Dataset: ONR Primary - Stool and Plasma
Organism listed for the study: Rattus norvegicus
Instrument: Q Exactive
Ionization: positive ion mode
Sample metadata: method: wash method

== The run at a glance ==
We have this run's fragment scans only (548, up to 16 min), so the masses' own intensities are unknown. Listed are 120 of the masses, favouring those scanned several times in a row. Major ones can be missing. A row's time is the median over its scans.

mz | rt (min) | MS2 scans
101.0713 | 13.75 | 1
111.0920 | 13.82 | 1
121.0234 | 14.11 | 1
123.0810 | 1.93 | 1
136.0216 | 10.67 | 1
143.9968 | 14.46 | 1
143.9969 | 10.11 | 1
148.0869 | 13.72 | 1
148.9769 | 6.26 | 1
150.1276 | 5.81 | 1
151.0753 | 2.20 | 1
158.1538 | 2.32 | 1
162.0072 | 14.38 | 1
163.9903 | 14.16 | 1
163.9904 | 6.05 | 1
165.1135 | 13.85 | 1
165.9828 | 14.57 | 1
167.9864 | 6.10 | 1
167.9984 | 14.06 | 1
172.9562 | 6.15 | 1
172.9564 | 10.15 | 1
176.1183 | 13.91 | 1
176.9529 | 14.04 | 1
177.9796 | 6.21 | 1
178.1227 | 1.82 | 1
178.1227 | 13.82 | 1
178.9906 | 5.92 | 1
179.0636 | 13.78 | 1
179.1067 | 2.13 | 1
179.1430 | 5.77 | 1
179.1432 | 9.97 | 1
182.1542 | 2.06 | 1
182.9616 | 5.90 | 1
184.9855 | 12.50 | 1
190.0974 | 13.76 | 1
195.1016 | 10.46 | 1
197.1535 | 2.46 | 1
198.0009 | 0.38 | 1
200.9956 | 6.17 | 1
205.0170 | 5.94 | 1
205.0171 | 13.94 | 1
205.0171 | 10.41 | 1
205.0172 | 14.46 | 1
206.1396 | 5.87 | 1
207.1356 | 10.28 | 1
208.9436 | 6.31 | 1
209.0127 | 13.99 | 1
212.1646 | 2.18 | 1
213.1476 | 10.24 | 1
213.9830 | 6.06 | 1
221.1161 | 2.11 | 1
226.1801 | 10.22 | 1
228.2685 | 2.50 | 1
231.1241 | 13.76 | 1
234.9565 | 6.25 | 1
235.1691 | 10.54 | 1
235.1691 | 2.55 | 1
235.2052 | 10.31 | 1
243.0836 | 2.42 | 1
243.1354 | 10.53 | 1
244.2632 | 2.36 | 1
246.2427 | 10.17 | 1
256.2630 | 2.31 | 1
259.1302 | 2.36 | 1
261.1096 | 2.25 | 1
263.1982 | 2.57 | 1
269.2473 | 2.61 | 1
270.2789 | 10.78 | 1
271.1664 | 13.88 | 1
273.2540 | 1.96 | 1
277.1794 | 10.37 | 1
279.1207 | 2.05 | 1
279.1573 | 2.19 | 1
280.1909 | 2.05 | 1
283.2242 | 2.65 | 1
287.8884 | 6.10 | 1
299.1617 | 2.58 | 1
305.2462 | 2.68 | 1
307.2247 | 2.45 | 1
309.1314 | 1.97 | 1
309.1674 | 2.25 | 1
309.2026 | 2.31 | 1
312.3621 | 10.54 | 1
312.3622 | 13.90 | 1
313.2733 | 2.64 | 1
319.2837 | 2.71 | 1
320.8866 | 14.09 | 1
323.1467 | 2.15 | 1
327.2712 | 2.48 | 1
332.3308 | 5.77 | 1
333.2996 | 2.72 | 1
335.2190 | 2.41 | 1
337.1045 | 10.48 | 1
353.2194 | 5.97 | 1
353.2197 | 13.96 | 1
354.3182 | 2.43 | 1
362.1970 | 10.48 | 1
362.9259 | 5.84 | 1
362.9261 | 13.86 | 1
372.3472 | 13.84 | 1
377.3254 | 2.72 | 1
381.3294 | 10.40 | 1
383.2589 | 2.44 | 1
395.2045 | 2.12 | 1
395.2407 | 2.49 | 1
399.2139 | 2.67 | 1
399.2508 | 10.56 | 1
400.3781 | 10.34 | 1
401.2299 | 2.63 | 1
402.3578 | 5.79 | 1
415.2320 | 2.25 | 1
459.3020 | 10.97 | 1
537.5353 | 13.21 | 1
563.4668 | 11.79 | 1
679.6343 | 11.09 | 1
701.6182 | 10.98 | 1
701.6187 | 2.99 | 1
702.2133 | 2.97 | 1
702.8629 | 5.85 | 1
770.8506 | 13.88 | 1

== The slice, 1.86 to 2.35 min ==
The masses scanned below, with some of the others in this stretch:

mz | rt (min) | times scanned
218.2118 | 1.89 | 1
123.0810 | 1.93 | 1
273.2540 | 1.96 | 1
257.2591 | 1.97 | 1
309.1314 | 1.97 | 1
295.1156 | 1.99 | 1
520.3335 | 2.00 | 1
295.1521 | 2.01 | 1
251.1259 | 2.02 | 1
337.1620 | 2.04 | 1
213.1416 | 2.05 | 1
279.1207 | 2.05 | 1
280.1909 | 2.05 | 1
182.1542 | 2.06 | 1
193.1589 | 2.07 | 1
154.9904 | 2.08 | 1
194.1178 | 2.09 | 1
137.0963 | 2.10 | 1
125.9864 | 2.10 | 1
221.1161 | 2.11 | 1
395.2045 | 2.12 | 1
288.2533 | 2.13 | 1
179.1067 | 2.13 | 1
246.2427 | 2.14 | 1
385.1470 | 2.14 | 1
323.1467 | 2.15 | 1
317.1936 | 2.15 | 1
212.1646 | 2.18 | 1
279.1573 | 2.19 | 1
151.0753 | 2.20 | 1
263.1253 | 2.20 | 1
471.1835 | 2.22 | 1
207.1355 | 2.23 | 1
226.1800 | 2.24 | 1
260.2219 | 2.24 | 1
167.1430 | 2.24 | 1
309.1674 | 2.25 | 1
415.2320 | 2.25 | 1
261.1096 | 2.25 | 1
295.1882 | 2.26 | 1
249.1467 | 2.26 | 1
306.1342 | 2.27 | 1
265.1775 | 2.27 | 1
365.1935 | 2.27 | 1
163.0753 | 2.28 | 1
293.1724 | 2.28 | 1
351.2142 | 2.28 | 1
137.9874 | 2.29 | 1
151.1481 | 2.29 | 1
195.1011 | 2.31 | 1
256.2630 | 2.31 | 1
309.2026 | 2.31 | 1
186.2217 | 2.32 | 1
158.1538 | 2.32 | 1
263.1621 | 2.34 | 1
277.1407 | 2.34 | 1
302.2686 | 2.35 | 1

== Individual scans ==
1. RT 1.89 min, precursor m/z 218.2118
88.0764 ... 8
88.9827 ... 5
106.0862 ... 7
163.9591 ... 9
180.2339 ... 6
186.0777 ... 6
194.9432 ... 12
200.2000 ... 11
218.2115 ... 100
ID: Best ion formula, uncertain: C12H28NO2+. This spectrum alone may not be enough to confirm it.

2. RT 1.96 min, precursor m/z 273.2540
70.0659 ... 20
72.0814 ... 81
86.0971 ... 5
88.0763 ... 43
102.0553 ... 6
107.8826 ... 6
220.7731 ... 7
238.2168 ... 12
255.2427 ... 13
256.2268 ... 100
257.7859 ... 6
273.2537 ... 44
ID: The ion is C15H33N2O2+.
Peaks: 70.0659 = C4H8N+; 72.0814 = C4H10N+; 86.0971 = C5H12N+; 88.0763 = C4H10NO+; 102.0553 = C4H8NO2+; 238.2168 = C15H28NO+ (H2O + NH3 lost); 256.2268 = C15H30NO2+ (NH3 lost); 273.2537 = C15H33N2O2+ (precursor)

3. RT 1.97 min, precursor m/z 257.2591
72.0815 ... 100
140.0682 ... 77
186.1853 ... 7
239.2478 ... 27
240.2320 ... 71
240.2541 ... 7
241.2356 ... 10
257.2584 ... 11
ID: Likely formula C15H32N2O ([M+H]+, ion C15H33N2O+).
Peaks: 72.0815 = C4H10N+; 186.1853 = C11H24NO+ (C4H9N lost); 239.2478 = C15H31N2+ (H2O lost); 240.2320 = C15H30NO+ (NH3 lost); 257.2584 = C15H33N2O+ (precursor)

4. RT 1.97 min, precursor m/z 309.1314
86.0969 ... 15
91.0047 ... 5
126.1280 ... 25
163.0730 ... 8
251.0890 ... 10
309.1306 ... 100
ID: Losses from the precursor: C6H10O4 to 163.0730. Low-mass fragments fit 126.1280 C8H16N+, 86.0969 C5H12N+. Often a marker: 86.0969 (leucine or isoleucine immonium); isomers are possible.

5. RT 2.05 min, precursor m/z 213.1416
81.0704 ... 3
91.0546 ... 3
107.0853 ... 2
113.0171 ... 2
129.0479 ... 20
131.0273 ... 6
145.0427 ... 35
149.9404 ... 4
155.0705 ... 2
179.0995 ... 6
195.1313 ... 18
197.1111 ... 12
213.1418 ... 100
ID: Losses from the precursor: H2O to 195.1313. Low-mass fragments fit 107.0853 C8H11+, 81.0704 C6H9+.

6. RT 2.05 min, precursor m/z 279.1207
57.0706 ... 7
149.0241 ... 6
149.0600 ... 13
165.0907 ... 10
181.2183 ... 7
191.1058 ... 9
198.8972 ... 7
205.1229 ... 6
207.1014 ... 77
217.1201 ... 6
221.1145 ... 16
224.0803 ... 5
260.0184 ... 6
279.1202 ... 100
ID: Not annotated.

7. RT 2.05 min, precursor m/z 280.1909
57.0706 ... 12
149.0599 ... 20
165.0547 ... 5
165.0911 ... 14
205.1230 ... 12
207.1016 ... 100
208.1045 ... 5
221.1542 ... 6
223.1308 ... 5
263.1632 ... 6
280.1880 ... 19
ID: The ion is C16H26NO3+.
Peaks: 57.0706 = C4H9+; 149.0599 = C9H9O2+; 165.0547 = C9H9O3+; 165.0911 = C10H13O2+; 205.1230 = C13H17O2+ (C3H9NO lost); 207.1016 = C12H15O3+ (C4H11N lost); 221.1542 = C14H21O2+ (C2H5NO lost)

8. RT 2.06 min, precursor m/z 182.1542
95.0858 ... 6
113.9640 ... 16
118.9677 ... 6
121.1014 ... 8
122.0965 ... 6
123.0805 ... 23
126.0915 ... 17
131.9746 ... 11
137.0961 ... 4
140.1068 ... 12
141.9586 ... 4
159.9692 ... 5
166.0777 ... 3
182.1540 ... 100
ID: Likely formula C11H19NO ([M+H]+, ion C11H20NO+).
Peaks: 95.0858 = C7H11+ (C4H9NO lost); 121.1014 = C9H13+ (C2H7NO lost); 122.0965 = C8H12N+ (C3H8O lost); 123.0805 = C8H11O+ (C3H9N lost); 126.0915 = C7H12NO+ (C4H8 lost); 137.0961 = C9H13O+ (C2H7N lost); 140.1068 = C8H14NO+ (C3H6 lost); 182.1540 = C11H20NO+ (precursor)

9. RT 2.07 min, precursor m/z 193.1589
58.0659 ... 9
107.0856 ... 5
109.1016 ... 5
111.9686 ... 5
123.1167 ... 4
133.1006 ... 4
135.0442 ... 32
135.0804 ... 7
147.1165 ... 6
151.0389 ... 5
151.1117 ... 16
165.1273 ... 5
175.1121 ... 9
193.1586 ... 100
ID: Best ion formula, uncertain: C13H21O+.

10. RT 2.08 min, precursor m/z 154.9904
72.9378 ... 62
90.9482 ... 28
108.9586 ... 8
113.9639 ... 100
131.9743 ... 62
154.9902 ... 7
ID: Likely inorganic or metal-containing ion.

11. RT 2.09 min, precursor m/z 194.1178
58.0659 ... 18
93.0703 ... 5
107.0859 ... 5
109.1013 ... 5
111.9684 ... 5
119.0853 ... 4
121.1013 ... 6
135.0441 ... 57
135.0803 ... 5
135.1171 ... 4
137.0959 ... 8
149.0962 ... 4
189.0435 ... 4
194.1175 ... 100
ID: Best ion formula, uncertain: C11H16NO2+.
Peaks: 58.0659 = C3H8N+; 93.0703 = C7H9+; 107.0859 = C8H11+ (C3H5NO2 lost); 109.1013 = C8H13+ (C3H3NO2 lost); 119.0853 = C9H11+ (C2H5NO2 lost); 121.1013 = C9H13+ (C2H3NO2 lost); 135.0441 = C8H7O2+ (C3H9N lost); 135.0803 = C9H11O+ (C2H5NO lost); 135.1171 = C10H15+ (CHNO2 lost); 137.0959 = C9H13O+ (C2H3NO lost); 149.0962 = C10H13O+ (CH3NO lost); 194.1175 = C11H16NO2+ (precursor)

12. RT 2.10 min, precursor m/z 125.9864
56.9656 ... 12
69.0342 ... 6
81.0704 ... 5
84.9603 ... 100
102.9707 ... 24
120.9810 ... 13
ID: Likely calcium adduct ion: CaC3H4NO2+.

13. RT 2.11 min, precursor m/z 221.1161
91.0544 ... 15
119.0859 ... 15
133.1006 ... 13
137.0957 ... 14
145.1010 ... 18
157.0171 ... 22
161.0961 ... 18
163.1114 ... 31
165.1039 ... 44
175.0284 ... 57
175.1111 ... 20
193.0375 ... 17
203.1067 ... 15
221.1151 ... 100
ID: Losses from the precursor: H2O to 203.1067, CH2O2 to 175.1111, C2H4O2 to 161.0961. Low-mass fragments fit 161.0961 C11H13O+, 145.1010 C11H13+, 119.0859 C9H11+, 91.0544 C7H7+. Often a marker: 91.0544 (benzyl or tropylium); isomers are possible.

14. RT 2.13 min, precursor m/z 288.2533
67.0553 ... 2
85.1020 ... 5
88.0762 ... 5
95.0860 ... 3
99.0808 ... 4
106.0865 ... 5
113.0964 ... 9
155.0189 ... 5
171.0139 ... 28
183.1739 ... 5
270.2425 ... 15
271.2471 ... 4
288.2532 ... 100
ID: Likely formula C16H33NO3 ([M+H]+, ion C16H34NO3+).
Peaks: 67.0553 = C5H7+; 85.1020 = C6H13+; 88.0762 = C4H10NO+; 95.0860 = C7H11+; 99.0808 = C6H11O+; 106.0865 = C4H12NO2+; 113.0964 = C7H13O+; 183.1739 = C12H23O+; 270.2425 = C16H32NO2+ (H2O lost); 288.2532 = C16H34NO3+ (precursor)
Candidates for C16H33NO3 [M+H]+, with the chance of each: Lauryl diethanolamide, CCCCCCCCCCCC(=O)N(CCO)CCO 0.39; N-(1,3-dihydroxybutan-2-yl)dodecanamide, CCCCCCCCCCCC(=O)NC(CO)C(C)O 0.03; other 0.58

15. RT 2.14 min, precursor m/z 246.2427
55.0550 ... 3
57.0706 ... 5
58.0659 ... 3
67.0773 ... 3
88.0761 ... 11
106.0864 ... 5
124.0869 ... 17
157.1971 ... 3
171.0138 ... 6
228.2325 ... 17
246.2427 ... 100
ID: The ion is C14H32NO2+. Class: Fatty Acyls.
Peaks: 55.0550 = C4H7+; 57.0706 = C4H9+; 228.2325 = C14H30NO+ (H2O lost); 246.2427 = C14H32NO2+ (precursor)

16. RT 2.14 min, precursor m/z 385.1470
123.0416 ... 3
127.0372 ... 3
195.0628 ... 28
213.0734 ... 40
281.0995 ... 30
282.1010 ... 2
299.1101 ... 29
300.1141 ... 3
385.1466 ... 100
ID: Tentatively CC(O)CC(=O)OC(C)CC(=O)OC(C)CC(=O)OC(C)CC(=O)O (C16H26O9, [M+Na]+). Class: Carboxylic acids and derivatives.
Peaks: 123.0416 = C5H8NaO2+; 127.0372 = C4H8NaO3+; 195.0628 = C8H12NaO4+; 213.0734 = C8H14NaO5+; 281.0995 = C12H18NaO6+; 299.1101 = C12H20NaO7+ (C4H6O2 lost); 385.1466 = C16H26NaO9+ (precursor)
Candidates for C16H26O9 [M+Na]+, with the chance of each: CC(O)CC(=O)OC(C)CC(=O)OC(C)CC(=O)OC(C)CC(=O)O 0.62; other 0.38

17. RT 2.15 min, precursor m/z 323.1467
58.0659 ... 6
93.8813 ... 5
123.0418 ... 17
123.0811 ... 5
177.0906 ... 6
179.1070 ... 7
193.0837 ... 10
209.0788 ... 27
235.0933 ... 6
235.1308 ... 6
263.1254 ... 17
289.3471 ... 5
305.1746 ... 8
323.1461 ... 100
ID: Best ion formula, uncertain: C15H24NaO6+. This ion alone may not settle the call.
Peaks: 123.0418 = C5H8NaO2+; 123.0811 = C8H11O+; 177.0906 = C11H13O2+; 179.1070 = C11H15O2+; 193.0837 = C9H14NaO3+; 209.0788 = C9H14NaO4+; 235.1308 = C12H20NaO3+ (C3H4O3 lost); 263.1254 = C13H20NaO4+ (C2H4O2 lost); 323.1461 = C15H24NaO6+ (precursor)

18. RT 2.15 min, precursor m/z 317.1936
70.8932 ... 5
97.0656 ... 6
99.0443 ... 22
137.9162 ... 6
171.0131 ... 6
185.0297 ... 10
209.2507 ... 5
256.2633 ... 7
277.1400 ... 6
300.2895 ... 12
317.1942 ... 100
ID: Low-mass fragments fit 99.0443 C5H7O2+, 97.0656 C6H9O+.

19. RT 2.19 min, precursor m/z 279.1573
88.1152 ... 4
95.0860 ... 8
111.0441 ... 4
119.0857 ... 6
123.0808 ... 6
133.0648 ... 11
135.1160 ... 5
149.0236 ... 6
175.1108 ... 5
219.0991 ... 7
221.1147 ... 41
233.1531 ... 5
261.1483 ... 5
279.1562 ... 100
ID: Losses from the precursor: H2O to 261.1483, CH2O2 to 233.1531. Low-mass fragments fit 133.0648 C9H9O+, 123.0808 C8H11O+, 119.0857 C9H11+, 111.0441 C6H7O2+, 95.0860 C7H11+.

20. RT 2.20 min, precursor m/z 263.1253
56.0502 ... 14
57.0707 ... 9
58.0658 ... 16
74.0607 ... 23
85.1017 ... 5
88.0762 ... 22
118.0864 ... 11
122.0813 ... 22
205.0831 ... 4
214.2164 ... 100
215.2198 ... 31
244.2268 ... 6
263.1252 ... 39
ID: Best ion formula, uncertain: C13H20NaO4+. This ion alone may not settle the call.

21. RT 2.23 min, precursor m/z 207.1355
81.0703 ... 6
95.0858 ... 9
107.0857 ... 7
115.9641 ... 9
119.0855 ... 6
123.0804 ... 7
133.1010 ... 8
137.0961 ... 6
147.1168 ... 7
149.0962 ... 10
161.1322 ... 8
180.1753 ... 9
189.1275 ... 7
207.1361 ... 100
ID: Low-mass fragments fit 149.0962 C10H13O+, 137.0961 C9H13O+, 133.1010 C10H13+, 95.0858 C7H11+, 81.0703 C6H9+.

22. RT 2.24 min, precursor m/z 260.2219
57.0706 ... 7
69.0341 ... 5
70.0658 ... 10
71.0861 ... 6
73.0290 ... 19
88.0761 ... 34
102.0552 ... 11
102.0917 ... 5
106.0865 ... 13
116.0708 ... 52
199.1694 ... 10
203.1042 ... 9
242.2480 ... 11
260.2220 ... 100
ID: Likely formula C14H29NO3 ([M+H]+, ion C14H30NO3+).
Peaks: 57.0706 = C4H9+; 69.0341 = C4H5O+; 70.0658 = C4H8N+; 71.0861 = C5H11+; 73.0290 = C3H5O2+; 88.0761 = C4H10NO+; 102.0552 = C4H8NO2+; 102.0917 = C5H12NO+; 106.0865 = C4H12NO2+; 116.0708 = C5H10NO2+; 199.1694 = C12H23O2+ (C2H7NO lost); 260.2220 = C14H30NO3+ (precursor)
Candidates for C14H29NO3 [M+H]+, with the chance of each: N,N-bis(2-hydroxyethyl)decanamide, CCCCCCCCCC(=O)N(CCO)CCO 0.41; other 0.59

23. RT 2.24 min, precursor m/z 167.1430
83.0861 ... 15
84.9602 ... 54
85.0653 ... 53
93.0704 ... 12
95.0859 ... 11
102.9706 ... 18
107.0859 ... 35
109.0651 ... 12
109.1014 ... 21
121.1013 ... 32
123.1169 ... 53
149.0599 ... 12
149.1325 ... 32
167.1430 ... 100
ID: The ion is C11H19O+. Possibly formed in the source.
Peaks: 83.0861 = C6H11+ (C5H8O lost); 85.0653 = C5H9O+ (C6H10 lost); 93.0704 = C7H9+ (C4H10O lost); 95.0859 = C7H11+ (C4H8O lost); 107.0859 = C8H11+ (C3H8O lost); 109.0651 = C7H9O+ (C4H10 lost); 109.1014 = C8H13+ (C3H6O lost); 121.1013 = C9H13+ (C2H6O lost); 123.1169 = C9H15+ (C2H4O lost); 149.1325 = C11H17+ (H2O lost); 167.1430 = C11H19O+ (precursor)

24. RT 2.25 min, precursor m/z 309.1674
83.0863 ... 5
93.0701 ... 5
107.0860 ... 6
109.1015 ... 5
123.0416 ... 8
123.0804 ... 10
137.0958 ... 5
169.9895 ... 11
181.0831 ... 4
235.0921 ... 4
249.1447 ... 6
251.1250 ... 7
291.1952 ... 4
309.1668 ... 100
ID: Low-mass fragments fit 123.0804 C8H11O+, 109.1015 C8H13+, 107.0860 C8H11+, 93.0701 C7H9+.

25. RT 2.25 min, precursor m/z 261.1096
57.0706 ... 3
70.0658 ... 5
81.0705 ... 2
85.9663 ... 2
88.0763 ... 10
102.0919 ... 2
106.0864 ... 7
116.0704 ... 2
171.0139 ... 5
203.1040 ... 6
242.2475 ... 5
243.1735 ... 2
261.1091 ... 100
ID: Low-mass fragments fit 116.0704 C5H10NO2+, 106.0864 C4H12NO2+, 102.0919 C5H12NO+, 88.0763 C4H10NO+, 81.0705 C6H9+, 70.0658 C4H8N+. Often a marker: 70.0658 (proline immonium); isomers are possible.

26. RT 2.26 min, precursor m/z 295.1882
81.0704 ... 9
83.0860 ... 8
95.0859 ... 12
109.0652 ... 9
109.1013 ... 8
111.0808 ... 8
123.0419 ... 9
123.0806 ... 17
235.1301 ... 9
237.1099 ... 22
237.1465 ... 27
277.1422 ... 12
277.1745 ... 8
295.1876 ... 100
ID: Best ion formula, uncertain: C15H28NaO4+. This ion alone may not settle the call.
Peaks: 81.0704 = C6H9+; 83.0860 = C6H11+; 95.0859 = C7H11+; 109.0652 = C7H9O+; 109.1013 = C8H13+; 111.0808 = C7H11O+; 123.0419 = C5H8NaO2+; 123.0806 = C8H11O+; 235.1301 = C12H20NaO3+ (C3H8O lost); 237.1099 = C11H18NaO4+ (C4H10 lost); 237.1465 = C12H22NaO3+ (C3H6O lost); 295.1876 = C15H28NaO4+ (precursor)

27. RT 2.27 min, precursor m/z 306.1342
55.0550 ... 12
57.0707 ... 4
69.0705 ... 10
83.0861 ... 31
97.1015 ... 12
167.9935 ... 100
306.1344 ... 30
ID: Best ion formula, uncertain: C17H24NS2+.
Peaks: 55.0550 = C4H7+; 57.0707 = C4H9+; 69.0705 = C5H9+; 83.0861 = C6H11+; 97.1015 = C7H13+; 167.9935 = C7H6NS2+; 306.1344 = C17H24NS2+ (precursor)

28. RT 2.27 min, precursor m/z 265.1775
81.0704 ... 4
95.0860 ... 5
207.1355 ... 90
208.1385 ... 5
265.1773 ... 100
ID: The ion is C14H26NaO3+.
Peaks: 81.0704 = C6H9+; 95.0860 = C7H11+; 207.1355 = C11H20NaO2+ (C3H6O lost); 265.1773 = C14H26NaO3+ (precursor)

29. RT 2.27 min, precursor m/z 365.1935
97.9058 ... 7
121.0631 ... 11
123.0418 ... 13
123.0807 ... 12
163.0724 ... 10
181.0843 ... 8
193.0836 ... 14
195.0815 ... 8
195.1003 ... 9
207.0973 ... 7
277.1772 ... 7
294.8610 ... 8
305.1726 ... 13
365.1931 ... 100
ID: Best ion formula, uncertain: C18H30NaO6+.
Peaks: 121.0631 = C6H10NaO+; 123.0418 = C5H8NaO2+; 123.0807 = C8H11O+; 163.0724 = C8H12NaO2+; 181.0843 = C8H14NaO3+; 193.0836 = C9H14NaO3+; 195.0815 = C14H11O+; 195.1003 = C9H16NaO3+; 277.1772 = C15H26NaO3+ (C3H4O3 lost); 305.1726 = C16H26NaO4+ (C2H4O2 lost); 365.1931 = C18H30NaO6+ (precursor)

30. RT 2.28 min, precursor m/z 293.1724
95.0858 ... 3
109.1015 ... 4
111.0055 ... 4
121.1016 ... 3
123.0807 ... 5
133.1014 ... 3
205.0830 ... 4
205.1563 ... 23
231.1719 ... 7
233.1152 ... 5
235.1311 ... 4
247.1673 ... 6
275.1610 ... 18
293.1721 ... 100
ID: Likely formula C15H26O4 ([M+Na]+, ion C15H26NaO4+).
Peaks: 95.0858 = C7H11+; 109.1015 = C8H13+; 111.0055 = C3H4NaO3+; 121.1016 = C9H13+; 123.0807 = C8H11O+; 133.1014 = C10H13+; 205.1563 = C12H22NaO+ (C3H4O3 lost); 231.1719 = C14H24NaO+ (CH2O3 lost); 233.1152 = C12H18NaO3+ (C3H8O lost); 235.1311 = C12H20NaO3+ (C3H6O lost); 247.1673 = C14H24NaO2+ (CH2O2 lost); 293.1721 = C15H26NaO4+ (precursor)

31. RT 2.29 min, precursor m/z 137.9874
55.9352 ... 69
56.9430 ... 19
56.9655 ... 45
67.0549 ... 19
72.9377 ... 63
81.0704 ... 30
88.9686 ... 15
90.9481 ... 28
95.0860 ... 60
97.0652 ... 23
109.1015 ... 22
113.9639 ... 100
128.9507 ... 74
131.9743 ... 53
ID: Likely inorganic or metal-containing ion.

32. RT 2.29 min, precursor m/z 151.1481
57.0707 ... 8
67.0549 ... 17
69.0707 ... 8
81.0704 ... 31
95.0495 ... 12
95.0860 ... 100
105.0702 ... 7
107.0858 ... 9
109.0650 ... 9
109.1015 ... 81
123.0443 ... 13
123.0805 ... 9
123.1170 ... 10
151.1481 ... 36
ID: The ion is C11H19+.
Peaks: 57.0707 = C4H9+ (C7H10 lost); 67.0549 = C5H7+ (C6H12 lost); 69.0707 = C5H9+ (C6H10 lost); 81.0704 = C6H9+ (C5H10 lost); 95.0860 = C7H11+ (C4H8 lost); 107.0858 = C8H11+ (C3H8 lost); 109.1015 = C8H13+ (C3H6 lost); 123.1170 = C9H15+ (C2H4 lost); 151.1481 = C11H19+ (precursor)

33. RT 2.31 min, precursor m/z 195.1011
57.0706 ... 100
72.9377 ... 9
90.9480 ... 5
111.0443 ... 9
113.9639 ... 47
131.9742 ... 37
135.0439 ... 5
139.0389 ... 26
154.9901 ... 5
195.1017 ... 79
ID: Likely formula C11H14O3 ([M+H]+, ion C11H15O3+).
Peaks: 57.0706 = C4H9+; 111.0443 = C6H7O2+ (C5H8O lost); 135.0439 = C8H7O2+ (C3H8O lost); 139.0389 = C7H7O3+ (C4H8 lost); 195.1017 = C11H15O3+ (precursor)

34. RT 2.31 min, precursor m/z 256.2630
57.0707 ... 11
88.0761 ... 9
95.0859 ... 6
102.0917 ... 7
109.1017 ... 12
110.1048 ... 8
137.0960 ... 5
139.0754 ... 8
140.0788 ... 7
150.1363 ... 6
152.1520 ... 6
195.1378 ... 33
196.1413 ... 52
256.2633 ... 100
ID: Best ion formula, uncertain: C16H34NO+.

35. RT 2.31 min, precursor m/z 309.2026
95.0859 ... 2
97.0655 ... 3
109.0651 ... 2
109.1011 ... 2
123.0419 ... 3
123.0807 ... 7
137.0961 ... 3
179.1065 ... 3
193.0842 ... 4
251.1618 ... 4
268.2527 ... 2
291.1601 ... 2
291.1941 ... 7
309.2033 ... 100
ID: Losses from the precursor: H2O to 291.1941. Low-mass fragments fit 109.1011 C8H13+, 109.0651 C7H9O+, 97.0655 C6H9O+, 95.0859 C7H11+. Ranked ion formulas (unconfirmed): C16H30NaO4+, score 0.09.

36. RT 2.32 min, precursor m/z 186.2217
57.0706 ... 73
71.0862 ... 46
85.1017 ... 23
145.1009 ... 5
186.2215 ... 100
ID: The ion is C12H28N+. Class: Organonitrogen compounds.
Peaks: 57.0706 = C4H9+; 71.0862 = C5H11+; 85.1017 = C6H13+; 186.2215 = C12H28N+ (precursor)

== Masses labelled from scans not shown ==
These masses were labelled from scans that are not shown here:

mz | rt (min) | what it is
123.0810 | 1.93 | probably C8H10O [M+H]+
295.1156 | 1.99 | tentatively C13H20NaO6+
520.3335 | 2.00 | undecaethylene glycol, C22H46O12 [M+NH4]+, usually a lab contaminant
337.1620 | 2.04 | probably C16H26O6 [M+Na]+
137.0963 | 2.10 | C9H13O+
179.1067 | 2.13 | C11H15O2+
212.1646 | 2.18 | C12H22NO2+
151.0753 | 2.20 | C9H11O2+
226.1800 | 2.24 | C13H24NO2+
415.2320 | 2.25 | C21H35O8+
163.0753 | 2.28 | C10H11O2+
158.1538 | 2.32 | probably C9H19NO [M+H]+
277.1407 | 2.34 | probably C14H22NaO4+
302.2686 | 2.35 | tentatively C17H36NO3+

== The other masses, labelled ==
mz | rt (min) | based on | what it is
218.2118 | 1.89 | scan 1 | tentatively C12H28NO2+
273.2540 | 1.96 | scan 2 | C15H33N2O2+
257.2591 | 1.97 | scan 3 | probably C15H32N2O [M+H]+
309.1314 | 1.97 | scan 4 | unknown
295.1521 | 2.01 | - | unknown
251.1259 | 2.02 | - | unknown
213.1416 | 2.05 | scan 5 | unknown
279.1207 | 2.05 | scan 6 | unknown
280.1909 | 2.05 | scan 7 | C16H26NO3+
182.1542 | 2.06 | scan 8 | probably C11H19NO [M+H]+
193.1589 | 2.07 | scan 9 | tentatively C13H21O+
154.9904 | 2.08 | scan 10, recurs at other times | probably an inorganic or metal-containing ion (perhaps background, or a peak's tail)
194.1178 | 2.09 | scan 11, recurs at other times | tentatively C11H16NO2+ (perhaps background, or a peak's tail)
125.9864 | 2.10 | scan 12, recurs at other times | probably a calcium adduct ion (perhaps background, or a peak's tail)
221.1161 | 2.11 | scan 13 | unknown
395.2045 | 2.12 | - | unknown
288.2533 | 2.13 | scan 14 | probably C16H33NO3 [M+H]+
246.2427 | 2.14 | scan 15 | C14H32NO2+
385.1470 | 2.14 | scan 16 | tentatively CC(O)CC(=O)OC(C)CC(=O)OC(C)CC(=O)OC(C)CC(=O)O, C16H26O9 [M+Na]+
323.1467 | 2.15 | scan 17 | tentatively C15H24NaO6+
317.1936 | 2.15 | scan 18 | unknown
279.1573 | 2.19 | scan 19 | unknown
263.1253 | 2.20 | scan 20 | tentatively C13H20NaO4+
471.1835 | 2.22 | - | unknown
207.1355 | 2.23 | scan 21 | unknown
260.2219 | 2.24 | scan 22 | probably C14H29NO3 [M+H]+
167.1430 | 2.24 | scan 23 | C11H19O+
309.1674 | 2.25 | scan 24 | unknown
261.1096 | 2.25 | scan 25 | unknown
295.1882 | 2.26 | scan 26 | tentatively C15H28NaO4+
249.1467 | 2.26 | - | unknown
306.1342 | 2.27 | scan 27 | tentatively C17H24NS2+
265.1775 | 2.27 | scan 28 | C14H26NaO3+
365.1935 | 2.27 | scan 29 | tentatively C18H30NaO6+
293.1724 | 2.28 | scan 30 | probably C15H26O4 [M+Na]+
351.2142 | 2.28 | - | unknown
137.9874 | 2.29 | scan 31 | probably an inorganic or metal-containing ion
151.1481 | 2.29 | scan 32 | C11H19+
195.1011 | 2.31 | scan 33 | probably C11H14O3 [M+H]+
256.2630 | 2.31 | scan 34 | tentatively C16H34NO+
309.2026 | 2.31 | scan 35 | unknown
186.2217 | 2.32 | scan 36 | C12H28N+
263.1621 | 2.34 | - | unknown